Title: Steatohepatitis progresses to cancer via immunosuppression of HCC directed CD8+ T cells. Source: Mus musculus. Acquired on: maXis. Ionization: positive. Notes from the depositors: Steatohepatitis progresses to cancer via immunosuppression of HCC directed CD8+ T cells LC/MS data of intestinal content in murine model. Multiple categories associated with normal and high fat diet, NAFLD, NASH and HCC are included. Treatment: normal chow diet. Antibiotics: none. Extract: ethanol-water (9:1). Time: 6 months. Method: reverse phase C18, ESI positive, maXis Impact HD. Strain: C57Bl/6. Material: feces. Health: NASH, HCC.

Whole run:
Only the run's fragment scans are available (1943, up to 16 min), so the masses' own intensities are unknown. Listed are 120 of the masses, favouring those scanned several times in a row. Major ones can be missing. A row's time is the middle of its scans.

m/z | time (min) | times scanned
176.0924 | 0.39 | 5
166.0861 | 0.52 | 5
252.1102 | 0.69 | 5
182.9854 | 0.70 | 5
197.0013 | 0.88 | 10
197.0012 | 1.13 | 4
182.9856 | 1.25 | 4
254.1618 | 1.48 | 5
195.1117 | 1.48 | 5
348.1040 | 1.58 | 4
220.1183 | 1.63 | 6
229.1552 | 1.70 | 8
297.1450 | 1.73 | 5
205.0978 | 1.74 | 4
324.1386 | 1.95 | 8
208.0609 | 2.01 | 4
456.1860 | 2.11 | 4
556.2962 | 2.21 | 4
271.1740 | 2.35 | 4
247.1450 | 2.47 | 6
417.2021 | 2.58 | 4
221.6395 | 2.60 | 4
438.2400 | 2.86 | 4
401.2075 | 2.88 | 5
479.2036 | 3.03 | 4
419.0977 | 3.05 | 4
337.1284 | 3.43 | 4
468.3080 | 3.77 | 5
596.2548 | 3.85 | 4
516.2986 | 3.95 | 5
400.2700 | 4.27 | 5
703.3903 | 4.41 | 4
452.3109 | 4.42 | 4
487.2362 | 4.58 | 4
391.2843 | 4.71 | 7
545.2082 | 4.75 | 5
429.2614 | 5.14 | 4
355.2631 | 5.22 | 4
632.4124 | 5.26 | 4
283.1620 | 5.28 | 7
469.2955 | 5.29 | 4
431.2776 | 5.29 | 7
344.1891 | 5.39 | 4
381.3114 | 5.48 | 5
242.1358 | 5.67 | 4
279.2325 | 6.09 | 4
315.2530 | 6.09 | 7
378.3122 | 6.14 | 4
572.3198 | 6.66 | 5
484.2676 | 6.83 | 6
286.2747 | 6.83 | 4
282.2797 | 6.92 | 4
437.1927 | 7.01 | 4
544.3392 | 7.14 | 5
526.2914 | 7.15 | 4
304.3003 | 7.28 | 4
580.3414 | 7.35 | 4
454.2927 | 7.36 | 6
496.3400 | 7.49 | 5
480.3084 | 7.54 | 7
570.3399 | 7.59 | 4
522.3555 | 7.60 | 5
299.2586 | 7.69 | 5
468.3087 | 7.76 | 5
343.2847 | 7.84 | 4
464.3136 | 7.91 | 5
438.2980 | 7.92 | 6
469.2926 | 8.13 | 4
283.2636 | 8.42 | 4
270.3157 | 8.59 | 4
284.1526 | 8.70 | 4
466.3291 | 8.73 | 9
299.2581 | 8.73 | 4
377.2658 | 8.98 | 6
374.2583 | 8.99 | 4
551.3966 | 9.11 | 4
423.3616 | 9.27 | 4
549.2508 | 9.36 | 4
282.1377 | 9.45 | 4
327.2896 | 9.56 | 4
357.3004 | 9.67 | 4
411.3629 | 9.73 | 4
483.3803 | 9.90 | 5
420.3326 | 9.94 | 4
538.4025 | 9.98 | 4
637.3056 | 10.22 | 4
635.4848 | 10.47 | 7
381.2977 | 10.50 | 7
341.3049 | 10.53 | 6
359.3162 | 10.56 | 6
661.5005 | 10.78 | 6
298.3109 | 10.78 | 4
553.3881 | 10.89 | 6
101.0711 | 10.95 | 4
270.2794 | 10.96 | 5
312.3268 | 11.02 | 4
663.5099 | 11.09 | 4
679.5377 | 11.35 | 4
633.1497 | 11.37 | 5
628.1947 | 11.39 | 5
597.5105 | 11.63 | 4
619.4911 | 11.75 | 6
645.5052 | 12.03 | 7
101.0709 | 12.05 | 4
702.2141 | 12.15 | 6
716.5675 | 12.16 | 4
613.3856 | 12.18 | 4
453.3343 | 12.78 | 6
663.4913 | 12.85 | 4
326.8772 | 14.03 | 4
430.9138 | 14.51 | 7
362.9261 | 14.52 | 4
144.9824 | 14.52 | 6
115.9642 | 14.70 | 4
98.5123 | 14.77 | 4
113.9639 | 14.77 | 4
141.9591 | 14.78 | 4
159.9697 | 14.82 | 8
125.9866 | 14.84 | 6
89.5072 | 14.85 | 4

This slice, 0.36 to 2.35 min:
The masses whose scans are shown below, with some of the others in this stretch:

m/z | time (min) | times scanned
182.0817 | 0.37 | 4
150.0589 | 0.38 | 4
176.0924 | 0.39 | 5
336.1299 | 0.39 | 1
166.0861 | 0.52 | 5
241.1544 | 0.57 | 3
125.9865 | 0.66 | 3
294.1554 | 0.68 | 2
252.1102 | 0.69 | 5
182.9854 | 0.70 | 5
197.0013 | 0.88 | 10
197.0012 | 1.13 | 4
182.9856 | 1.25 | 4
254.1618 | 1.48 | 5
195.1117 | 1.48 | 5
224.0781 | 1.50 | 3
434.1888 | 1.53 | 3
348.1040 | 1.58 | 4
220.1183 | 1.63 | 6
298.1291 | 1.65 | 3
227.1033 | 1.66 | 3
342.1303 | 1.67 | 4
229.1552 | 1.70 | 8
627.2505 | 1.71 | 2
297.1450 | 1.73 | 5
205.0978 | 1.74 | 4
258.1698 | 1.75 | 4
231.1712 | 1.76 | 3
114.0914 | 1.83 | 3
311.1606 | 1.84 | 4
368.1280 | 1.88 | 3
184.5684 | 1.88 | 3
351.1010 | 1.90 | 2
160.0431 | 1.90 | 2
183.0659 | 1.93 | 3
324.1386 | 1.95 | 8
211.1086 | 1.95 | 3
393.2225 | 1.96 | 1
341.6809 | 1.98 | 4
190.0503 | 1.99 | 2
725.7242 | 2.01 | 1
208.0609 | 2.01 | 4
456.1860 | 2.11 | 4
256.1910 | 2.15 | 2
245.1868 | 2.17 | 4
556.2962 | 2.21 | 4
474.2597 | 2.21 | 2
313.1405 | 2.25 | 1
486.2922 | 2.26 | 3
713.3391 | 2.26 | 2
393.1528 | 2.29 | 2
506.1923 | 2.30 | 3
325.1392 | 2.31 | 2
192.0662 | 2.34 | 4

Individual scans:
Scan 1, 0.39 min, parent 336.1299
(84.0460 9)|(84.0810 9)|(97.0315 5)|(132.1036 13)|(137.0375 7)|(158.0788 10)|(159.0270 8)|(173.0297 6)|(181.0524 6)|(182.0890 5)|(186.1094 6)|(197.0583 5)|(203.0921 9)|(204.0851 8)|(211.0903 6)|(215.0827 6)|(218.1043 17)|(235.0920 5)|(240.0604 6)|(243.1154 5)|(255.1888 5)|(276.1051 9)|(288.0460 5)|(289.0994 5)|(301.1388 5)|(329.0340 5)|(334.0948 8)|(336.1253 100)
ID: Mass differences fit C5H8O4 to 204.0851. By mass alone: 132.1036 C6H14NO2+, 84.0810 C5H10N+, 84.0460 C4H6NO+. Possible markers: 84.0810 (lysine or pipecolate immonium), 84.0460 (glutamate or glutamine fragment). No confident formula. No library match.

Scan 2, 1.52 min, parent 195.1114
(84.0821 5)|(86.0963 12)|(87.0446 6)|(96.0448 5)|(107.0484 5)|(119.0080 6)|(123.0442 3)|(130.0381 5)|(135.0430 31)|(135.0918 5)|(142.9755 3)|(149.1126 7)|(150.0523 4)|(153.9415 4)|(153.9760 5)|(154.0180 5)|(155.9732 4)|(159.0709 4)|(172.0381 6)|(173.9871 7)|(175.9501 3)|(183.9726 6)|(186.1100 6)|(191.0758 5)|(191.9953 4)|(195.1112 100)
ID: Tentative composition C10H15N2O2+. A better scan would help confirm this.

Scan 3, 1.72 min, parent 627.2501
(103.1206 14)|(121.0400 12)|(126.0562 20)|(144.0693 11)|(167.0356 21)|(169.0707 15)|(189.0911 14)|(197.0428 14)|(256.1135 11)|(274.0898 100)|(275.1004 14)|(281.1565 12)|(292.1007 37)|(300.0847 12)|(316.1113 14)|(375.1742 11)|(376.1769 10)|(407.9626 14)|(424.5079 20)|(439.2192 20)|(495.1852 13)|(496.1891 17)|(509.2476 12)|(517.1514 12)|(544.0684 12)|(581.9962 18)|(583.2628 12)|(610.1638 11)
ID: Mass differences fit CO2 to 583.2628. By mass alone: 126.0562 C6H8NO2+. No confident formula. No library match.

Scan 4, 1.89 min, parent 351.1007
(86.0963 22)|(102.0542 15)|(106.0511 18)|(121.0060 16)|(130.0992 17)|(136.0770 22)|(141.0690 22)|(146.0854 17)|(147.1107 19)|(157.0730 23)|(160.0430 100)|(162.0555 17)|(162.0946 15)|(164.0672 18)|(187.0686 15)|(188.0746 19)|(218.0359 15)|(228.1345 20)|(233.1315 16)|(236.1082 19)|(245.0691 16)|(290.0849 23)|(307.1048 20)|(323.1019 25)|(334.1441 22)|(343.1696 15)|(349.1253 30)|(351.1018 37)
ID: Tentatively penicillin v, CC1(C)SC2C(NC(=O)COc3ccccc3)C(=O)N2C1C(=O)O or a related isomer (C16H18N2O5S, [M+H]+). Estimated probability 0.58.
Peak assignments: 86.0963: C5H12N+; 102.0542: C4H8NO2+; 106.0511: C3H8NO3+; 121.0060: C2H5N2O2S+; 136.0770: C8H10NO+; 141.0690: C11H9+; 160.0430: C6H10NO2S+ (loss of C10H9NO3); 162.0555: C9H8NO2+ (loss of C7H11NO3S); 188.0746: C8H14NO2S+ (loss of C8H5NO3); 236.1082: C13H18NOS+ (loss of C3HNO4); 245.0691: C16H9N2O+; 290.0849: C15H16NO3S+ (loss of CH3NO2); 351.1018: C16H19N2O5S+ (precursor)

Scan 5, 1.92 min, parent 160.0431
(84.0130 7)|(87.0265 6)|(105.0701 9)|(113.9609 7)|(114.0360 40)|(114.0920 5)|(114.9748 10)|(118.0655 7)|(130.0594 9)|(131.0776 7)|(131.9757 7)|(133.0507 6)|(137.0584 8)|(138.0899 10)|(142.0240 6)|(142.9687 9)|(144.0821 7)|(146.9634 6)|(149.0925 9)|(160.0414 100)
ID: Tentative composition C6H10NO2S+. A better scan would help confirm this.

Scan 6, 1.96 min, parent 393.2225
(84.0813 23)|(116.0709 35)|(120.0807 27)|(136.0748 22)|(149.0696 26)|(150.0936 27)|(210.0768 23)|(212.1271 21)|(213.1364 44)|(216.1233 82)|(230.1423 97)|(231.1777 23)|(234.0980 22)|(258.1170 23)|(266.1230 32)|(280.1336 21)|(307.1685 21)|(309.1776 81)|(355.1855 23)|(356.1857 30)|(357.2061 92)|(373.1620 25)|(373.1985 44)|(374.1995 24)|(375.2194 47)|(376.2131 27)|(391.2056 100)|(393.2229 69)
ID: Ion C17H33N2O8+, likely [M+H]+ of C17H32N2O8; structure open. A better scan would help confirm this. Estimated probability 0.90.
Peak assignments: 84.0813: C5H10N+; 116.0709: C5H10NO2+; 120.0807: C8H10N+; 136.0748: C8H10NO+; 149.0696: C8H9N2O+; 210.0768: C10H12NO4+; 212.1271: C11H18NO3+ (loss of C6H15NO5); 216.1233: C10H18NO4+ (loss of C7H15NO4); 234.0980: C9H16NO6+ (loss of C8H17NO2); 258.1170: C8H20NO8+ (loss of C9H13N); 266.1230: C10H20NO7+ (loss of C7H13NO); 307.1685: C16H23N2O4+; 393.2229: C17H33N2O8+ (precursor)

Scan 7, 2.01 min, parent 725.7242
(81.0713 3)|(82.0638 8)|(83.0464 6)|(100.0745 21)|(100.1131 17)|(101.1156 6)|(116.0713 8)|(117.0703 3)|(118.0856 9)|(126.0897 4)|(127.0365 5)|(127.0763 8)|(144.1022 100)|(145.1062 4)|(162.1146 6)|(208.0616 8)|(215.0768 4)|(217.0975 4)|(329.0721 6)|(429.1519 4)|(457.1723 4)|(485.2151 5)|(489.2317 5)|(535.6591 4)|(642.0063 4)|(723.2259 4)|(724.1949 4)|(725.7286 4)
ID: By mass alone: 118.0856 C5H12NO2+, 116.0713 C5H10NO2+, 100.1131 C6H14N+. No confident formula. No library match.

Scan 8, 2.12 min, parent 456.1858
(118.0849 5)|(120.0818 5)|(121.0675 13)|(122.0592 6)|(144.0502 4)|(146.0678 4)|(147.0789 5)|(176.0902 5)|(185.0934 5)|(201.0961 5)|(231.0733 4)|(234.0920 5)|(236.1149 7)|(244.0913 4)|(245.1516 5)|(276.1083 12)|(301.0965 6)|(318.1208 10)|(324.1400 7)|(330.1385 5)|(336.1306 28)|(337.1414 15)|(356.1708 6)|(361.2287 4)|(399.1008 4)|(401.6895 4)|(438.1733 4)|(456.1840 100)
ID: Mass differences fit H2O to 438.1733, C5H8O4 to 324.1400. By mass alone: 118.0849 C5H12NO2+. No confident formula. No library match.

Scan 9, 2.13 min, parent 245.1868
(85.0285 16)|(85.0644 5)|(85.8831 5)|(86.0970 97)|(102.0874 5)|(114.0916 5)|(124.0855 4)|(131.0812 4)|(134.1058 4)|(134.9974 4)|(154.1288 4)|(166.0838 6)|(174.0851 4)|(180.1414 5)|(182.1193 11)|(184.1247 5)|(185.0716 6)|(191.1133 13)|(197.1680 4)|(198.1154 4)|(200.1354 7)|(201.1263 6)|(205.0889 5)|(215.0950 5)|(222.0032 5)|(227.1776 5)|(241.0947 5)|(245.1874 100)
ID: Ion C12H25N2O3+, likely [M+H]+ of C12H24N2O3; structure open. Estimated probability 0.86. Class: Carboxylic acids and derivatives.
Peak assignments: 85.0285: C4H5O2+ (loss of C8H20N2O); 85.0644: C5H9O+ (loss of C7H16N2O2); 86.0970: C5H12N+ (loss of C7H13NO3); 114.0916: C6H12NO+ (loss of C6H13NO2); 131.0812: C5H11N2O2+ (loss of C7H14O); 182.1193: C10H16NO2+; 227.1776: C12H23N2O2+ (loss of H2O); 245.1874: C12H25N2O3+ (precursor)
Chance of each structure for C12H24N2O3 [M+H]+: Leucylleucine, CC(C)CC(N)C(=O)NC(CC(C)C)C(=O)O (7%); H-Leu-Ile-OH, CCC(C)C(NC(=O)C(N)CC(C)C)C(=O)O (4%); other (89%)

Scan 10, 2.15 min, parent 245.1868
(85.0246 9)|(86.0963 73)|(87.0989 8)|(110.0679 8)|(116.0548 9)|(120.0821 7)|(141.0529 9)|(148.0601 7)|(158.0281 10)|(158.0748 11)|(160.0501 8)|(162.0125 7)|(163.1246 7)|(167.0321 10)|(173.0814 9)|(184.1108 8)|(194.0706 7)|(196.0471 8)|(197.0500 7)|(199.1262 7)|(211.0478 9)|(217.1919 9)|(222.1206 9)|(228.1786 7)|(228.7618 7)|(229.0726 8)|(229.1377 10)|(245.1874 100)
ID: The ion is C12H25N2O3+. A better scan would help confirm this.

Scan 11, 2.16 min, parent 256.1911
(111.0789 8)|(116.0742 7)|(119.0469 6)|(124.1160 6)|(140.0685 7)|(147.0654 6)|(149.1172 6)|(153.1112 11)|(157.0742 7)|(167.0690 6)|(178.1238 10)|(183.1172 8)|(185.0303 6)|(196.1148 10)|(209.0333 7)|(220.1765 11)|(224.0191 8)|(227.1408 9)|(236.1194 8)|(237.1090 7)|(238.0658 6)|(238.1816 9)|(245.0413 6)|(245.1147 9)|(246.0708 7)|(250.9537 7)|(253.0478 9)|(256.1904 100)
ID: Tentative composition C14H26NO3+.

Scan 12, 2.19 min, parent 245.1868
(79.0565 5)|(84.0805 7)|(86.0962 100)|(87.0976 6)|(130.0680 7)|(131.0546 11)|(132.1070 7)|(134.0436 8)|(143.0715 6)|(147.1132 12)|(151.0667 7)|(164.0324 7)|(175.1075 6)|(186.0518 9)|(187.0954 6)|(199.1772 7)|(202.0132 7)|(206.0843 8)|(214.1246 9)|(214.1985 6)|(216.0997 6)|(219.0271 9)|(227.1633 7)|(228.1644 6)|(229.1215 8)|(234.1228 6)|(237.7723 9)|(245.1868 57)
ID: Ion C12H25N2O3+, likely [M+H]+ of C12H24N2O3; structure open. Estimated probability 0.83.
Peak assignments: 84.0805: C5H10N+ (loss of C7H15NO3); 86.0962: C5H12N+ (loss of C7H13NO3); 143.0715: C7H11O3+ (loss of C5H14N2); 147.1132: C6H15N2O2+ (loss of C6H10O); 175.1075: C7H15N2O3+ (loss of C5H10); 245.1868: C12H25N2O3+ (precursor)

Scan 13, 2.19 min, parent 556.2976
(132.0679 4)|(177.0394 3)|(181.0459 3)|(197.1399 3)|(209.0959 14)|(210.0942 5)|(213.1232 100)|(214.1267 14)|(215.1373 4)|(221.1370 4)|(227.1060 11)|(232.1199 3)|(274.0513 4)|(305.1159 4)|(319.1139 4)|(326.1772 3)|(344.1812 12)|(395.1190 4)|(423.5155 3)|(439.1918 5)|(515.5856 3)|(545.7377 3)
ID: Ion C25H42N5O9+, likely [M+H]+ of C25H41N5O9; structure open. A better scan would help confirm this. Estimated probability 0.91.
Peak assignments: 209.0959: C15H13O+; 213.1232: C10H17N2O3+; 221.1370: C10H21O5+; 227.1060: C15H15O2+; 439.1918: C22H31O9+ (loss of C3H11N5)

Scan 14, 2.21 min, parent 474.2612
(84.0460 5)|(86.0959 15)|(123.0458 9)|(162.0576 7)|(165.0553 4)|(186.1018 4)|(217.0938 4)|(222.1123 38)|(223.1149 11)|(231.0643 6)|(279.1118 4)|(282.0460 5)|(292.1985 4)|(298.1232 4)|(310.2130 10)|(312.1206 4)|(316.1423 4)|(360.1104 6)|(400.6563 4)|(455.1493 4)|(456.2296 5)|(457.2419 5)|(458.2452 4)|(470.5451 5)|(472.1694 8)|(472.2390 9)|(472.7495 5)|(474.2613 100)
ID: By mass alone: 86.0959 C5H12N+, 84.0460 C4H6NO+. Possible markers: 86.0959 (leucine or isoleucine immonium). No confident formula. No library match.

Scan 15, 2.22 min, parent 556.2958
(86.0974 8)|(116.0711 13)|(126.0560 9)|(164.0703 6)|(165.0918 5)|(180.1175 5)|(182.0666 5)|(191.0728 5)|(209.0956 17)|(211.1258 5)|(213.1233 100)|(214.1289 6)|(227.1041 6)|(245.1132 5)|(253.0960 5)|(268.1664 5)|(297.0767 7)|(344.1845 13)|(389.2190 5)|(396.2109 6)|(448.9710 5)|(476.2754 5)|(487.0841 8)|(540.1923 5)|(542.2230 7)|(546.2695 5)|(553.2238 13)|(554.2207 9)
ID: Ion C25H42N5O9+, likely [M+H]+ of C25H41N5O9; structure open. A better scan would help confirm this. Estimated probability 0.89.
Peak assignments: 86.0974: C5H12N+; 116.0711: C5H10NO2+; 126.0560: C6H8NO2+; 164.0703: C9H10NO2+; 165.0918: C10H13O2+; 209.0956: C15H13O+; 213.1233: C10H17N2O3+; 245.1132: C10H17N2O5+; 253.0960: C15H13N2O2+; 268.1664: C13H22N3O3+

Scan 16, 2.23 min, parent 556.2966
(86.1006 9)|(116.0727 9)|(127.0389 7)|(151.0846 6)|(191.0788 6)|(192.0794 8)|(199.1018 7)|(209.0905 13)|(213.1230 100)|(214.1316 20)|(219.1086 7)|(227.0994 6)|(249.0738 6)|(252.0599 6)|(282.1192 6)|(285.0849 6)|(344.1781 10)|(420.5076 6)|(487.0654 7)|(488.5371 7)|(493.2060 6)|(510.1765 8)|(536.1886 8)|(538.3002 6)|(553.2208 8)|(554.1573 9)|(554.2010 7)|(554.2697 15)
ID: Ion C25H42N5O9+, likely [M+H]+ of C25H41N5O9; structure open. A better scan would help confirm this. Estimated probability 0.89.
Peak assignments: 127.0389: C6H7O3+; 192.0794: C14H10N+; 199.1018: C4H15N4O5+; 213.1230: C10H17N2O3+; 219.1086: C7H15N4O4+; 227.0994: C5H15N4O6+

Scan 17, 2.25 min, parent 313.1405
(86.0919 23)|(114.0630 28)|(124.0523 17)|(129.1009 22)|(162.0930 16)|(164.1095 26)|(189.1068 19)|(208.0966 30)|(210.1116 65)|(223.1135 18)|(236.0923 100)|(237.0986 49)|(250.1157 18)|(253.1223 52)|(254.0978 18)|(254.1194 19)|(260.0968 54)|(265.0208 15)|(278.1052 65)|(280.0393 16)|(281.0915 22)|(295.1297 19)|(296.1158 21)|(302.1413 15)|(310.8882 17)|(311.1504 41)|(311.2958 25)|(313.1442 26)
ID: Tentative composition C14H21N2O6+. A better scan would help confirm this. Estimated probability 0.79.
Peak assignments: 129.1009: C6H13N2O+ (loss of C8H8O5); 162.0930: C10H12NO+ (loss of C4H9NO5); 208.0966: C11H14NO3+ (loss of C3H7NO3); 210.1116: C11H16NO3+ (loss of C3H5NO3); 236.0923: C12H14NO4+ (loss of C2H7NO2); 278.1052: C14H16NO5+ (loss of H2O + NH3); 295.1297: C14H19N2O5+ (loss of H2O); 296.1158: C14H18NO6+ (loss of NH3)

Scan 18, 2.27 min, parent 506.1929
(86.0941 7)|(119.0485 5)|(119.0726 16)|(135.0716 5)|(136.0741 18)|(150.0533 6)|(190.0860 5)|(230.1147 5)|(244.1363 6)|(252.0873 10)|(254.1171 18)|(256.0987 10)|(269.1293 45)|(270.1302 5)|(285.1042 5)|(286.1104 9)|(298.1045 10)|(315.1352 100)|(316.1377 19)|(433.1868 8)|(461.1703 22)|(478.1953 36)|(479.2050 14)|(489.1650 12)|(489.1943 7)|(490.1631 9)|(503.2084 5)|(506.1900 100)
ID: Ion C27H28N3O7+, likely [M+H]+ of C27H27N3O7; structure open. A better scan would help confirm this. Estimated probability 0.92.
Peak assignments: 119.0485: C8H7O+; 136.0741: C8H10NO+; 150.0533: C8H8NO2+; 190.0860: C11H12NO2+; 252.0873: C12H14NO5+; 254.1171: C16H16NO2+; 256.0987: C15H14NO3+; 269.1293: C16H17N2O2+; 285.1042: C19H13N2O+; 461.1703: C26H25N2O6+ (loss of CH3NO); 478.1953: C26H28N3O6+ (loss of CO); 489.1650: C27H25N2O7+ (loss of NH3); 490.1631: C26H24N3O7+ (loss of CH4); 506.1900: C27H28N3O7+ (precursor)
Chance of each structure for C27H27N3O7 [M+H]+: NC1Cc2ccc(O)c(c2)Oc2ccc(cc2)CC(C(=O)O)NC(=O)C(Cc2ccc(O)cc2)NC1=O (in silico) (11%); NC1Cc2ccc(cc2)Oc2cc(ccc2O)CC(C(=O)O)NC(=O)C(Cc2ccc(O)cc2)NC1=O (in silico) (3%); other (86%)

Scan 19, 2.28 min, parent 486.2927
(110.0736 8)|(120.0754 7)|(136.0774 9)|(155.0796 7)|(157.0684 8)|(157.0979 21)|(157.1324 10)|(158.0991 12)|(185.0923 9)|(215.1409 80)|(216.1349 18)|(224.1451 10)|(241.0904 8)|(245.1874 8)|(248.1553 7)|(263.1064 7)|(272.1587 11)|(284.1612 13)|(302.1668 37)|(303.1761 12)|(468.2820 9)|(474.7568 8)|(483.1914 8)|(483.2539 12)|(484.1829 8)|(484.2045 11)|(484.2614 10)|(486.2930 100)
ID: Ion C22H40N5O7+, likely [M+H]+ of C22H39N5O7; structure open. A better scan would help confirm this. Estimated probability 0.93.
Peak assignments: 120.0754: C3H10N3O2+; 136.0774: C8H10NO+; 157.0979: C7H13N2O2+; 157.1324: C8H17N2O+; 185.0923: C8H13N2O3+; 216.1349: C9H18N3O3+; 224.1451: C16H18N+; 263.1064: C18H15O2+; 284.1612: C13H22N3O4+; 302.1668: C8H24N5O7+ (loss of C14H16); 468.2820: C22H38N5O6+ (loss of H2O); 486.2930: C22H40N5O7+ (precursor)
Chance of each structure for C22H39N5O7 [M+H]+: CC(C)CC(N)C(=O)NC(C)C(=O)NC(CO)C(=O)N1CCCC1C(=O)NC(C(=O)O)C(C)C (in silico) (8%); CC(C)CC(NC(=O)C(C)N)C(=O)NC(CO)C(=O)N1CCCC1C(=O)NC(C(=O)O)C(C)C (in silico) (3%); other (89%)

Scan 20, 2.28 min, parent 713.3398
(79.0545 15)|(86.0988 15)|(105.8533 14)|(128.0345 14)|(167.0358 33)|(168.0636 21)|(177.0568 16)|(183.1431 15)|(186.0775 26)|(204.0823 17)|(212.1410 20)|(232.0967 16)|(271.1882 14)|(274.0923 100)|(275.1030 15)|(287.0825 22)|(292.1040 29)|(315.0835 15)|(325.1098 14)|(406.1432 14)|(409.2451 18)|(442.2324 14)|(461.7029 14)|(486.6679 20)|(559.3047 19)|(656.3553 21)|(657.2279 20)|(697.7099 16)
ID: By mass alone: 79.0545 C6H7+. No confident formula. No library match.

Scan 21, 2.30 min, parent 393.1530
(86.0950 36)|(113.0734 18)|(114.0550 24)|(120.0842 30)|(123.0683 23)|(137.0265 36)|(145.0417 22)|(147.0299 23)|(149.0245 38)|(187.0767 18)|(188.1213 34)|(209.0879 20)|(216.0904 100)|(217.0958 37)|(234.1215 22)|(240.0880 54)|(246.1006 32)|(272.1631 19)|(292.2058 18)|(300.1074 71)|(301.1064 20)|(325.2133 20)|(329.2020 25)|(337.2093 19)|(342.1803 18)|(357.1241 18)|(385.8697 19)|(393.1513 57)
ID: Tentative composition C16H21N6O6+. A better scan would help confirm this. Estimated probability 0.72.
Peak assignments: 86.0950: C5H12N+; 114.0550: C5H8NO2+; 149.0245: C8H5O3+; 209.0879: C5H13N4O5+ (loss of C11H8N2O); 246.1006: C11H12N5O2+ (loss of C5H9NO4); 300.1074: C14H14N5O3+ (loss of C2H7NO3); 301.1064: C13H13N6O3+ (loss of C3H8O3); 393.1513: C16H21N6O6+ (precursor)
Chance of each structure for C16H20N6O6 [M+H]+: COC(=O)NC(C(=O)OC)C(O)Cc1c(C)nc2n(C)c3nc[nH]c3c(=O)n12 (24%); other (76%)

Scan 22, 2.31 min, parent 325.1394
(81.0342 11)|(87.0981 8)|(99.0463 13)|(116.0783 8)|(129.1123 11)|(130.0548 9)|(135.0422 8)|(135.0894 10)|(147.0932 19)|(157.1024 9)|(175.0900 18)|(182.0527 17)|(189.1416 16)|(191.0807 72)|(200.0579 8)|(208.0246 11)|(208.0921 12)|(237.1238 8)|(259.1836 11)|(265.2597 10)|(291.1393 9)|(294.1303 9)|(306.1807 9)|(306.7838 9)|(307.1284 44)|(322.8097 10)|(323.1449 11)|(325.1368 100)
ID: Tentative composition C15H21N2O6+.

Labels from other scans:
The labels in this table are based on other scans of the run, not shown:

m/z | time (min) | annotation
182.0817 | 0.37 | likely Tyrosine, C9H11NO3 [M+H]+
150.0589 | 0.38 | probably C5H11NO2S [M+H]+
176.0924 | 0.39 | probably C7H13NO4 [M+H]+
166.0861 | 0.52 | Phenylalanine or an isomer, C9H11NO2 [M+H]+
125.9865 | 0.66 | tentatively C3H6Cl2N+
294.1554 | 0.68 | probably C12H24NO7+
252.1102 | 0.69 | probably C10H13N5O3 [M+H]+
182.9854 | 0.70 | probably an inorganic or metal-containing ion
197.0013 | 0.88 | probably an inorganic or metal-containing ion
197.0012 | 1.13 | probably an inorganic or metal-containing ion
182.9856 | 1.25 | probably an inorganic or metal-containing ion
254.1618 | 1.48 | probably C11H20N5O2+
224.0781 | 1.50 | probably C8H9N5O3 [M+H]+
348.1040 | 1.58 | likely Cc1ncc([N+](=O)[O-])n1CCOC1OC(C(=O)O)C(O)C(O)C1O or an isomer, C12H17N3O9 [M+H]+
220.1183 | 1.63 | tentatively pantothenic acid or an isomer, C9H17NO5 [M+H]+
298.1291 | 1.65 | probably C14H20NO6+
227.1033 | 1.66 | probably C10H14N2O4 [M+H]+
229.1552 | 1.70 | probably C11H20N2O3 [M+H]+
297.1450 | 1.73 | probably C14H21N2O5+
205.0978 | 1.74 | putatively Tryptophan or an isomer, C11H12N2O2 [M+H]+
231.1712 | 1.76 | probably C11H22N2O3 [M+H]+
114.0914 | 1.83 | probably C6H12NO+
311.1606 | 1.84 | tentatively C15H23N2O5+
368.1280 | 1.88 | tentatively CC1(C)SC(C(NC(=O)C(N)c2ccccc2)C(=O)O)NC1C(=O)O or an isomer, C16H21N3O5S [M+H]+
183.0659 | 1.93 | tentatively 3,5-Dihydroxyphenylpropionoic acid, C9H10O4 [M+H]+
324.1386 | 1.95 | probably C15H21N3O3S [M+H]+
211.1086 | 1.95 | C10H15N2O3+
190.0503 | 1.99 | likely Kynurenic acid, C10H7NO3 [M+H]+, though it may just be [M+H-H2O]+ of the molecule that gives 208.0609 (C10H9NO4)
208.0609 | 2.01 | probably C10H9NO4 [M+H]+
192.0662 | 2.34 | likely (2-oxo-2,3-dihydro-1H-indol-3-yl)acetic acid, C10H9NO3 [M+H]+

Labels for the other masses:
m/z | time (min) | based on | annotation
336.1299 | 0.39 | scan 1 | unknown
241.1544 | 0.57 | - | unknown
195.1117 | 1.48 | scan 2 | tentatively C10H15N2O2+
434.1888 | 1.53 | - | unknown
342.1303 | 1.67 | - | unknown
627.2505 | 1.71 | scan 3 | unknown
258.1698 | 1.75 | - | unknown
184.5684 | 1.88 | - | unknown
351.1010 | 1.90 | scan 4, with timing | tentatively penicillin v or an isomer, C16H18N2O5S [M+H]+, though it may just be [M+H-NH3]+ of the molecule that gives 368.1280 (C16H21N3O5S)
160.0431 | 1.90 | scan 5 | tentatively C6H10NO2S+
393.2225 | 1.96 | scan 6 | probably C17H32N2O8 [M+H]+
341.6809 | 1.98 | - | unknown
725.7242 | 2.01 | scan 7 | unknown
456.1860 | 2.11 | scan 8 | unknown
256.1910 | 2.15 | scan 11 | tentatively C14H26NO3+
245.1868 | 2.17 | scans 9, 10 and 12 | probably C12H24N2O3 [M+H]+
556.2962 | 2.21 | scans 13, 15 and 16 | probably C25H41N5O9 [M+H]+
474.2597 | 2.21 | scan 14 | unknown
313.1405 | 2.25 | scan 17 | tentatively C14H21N2O6+
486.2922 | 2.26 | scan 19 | probably C22H39N5O7 [M+H]+
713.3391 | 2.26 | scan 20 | unknown
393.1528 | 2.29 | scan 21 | tentatively C16H21N6O6+
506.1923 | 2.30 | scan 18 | probably C27H27N3O7 [M+H]+
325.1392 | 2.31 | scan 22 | tentatively C15H21N2O6+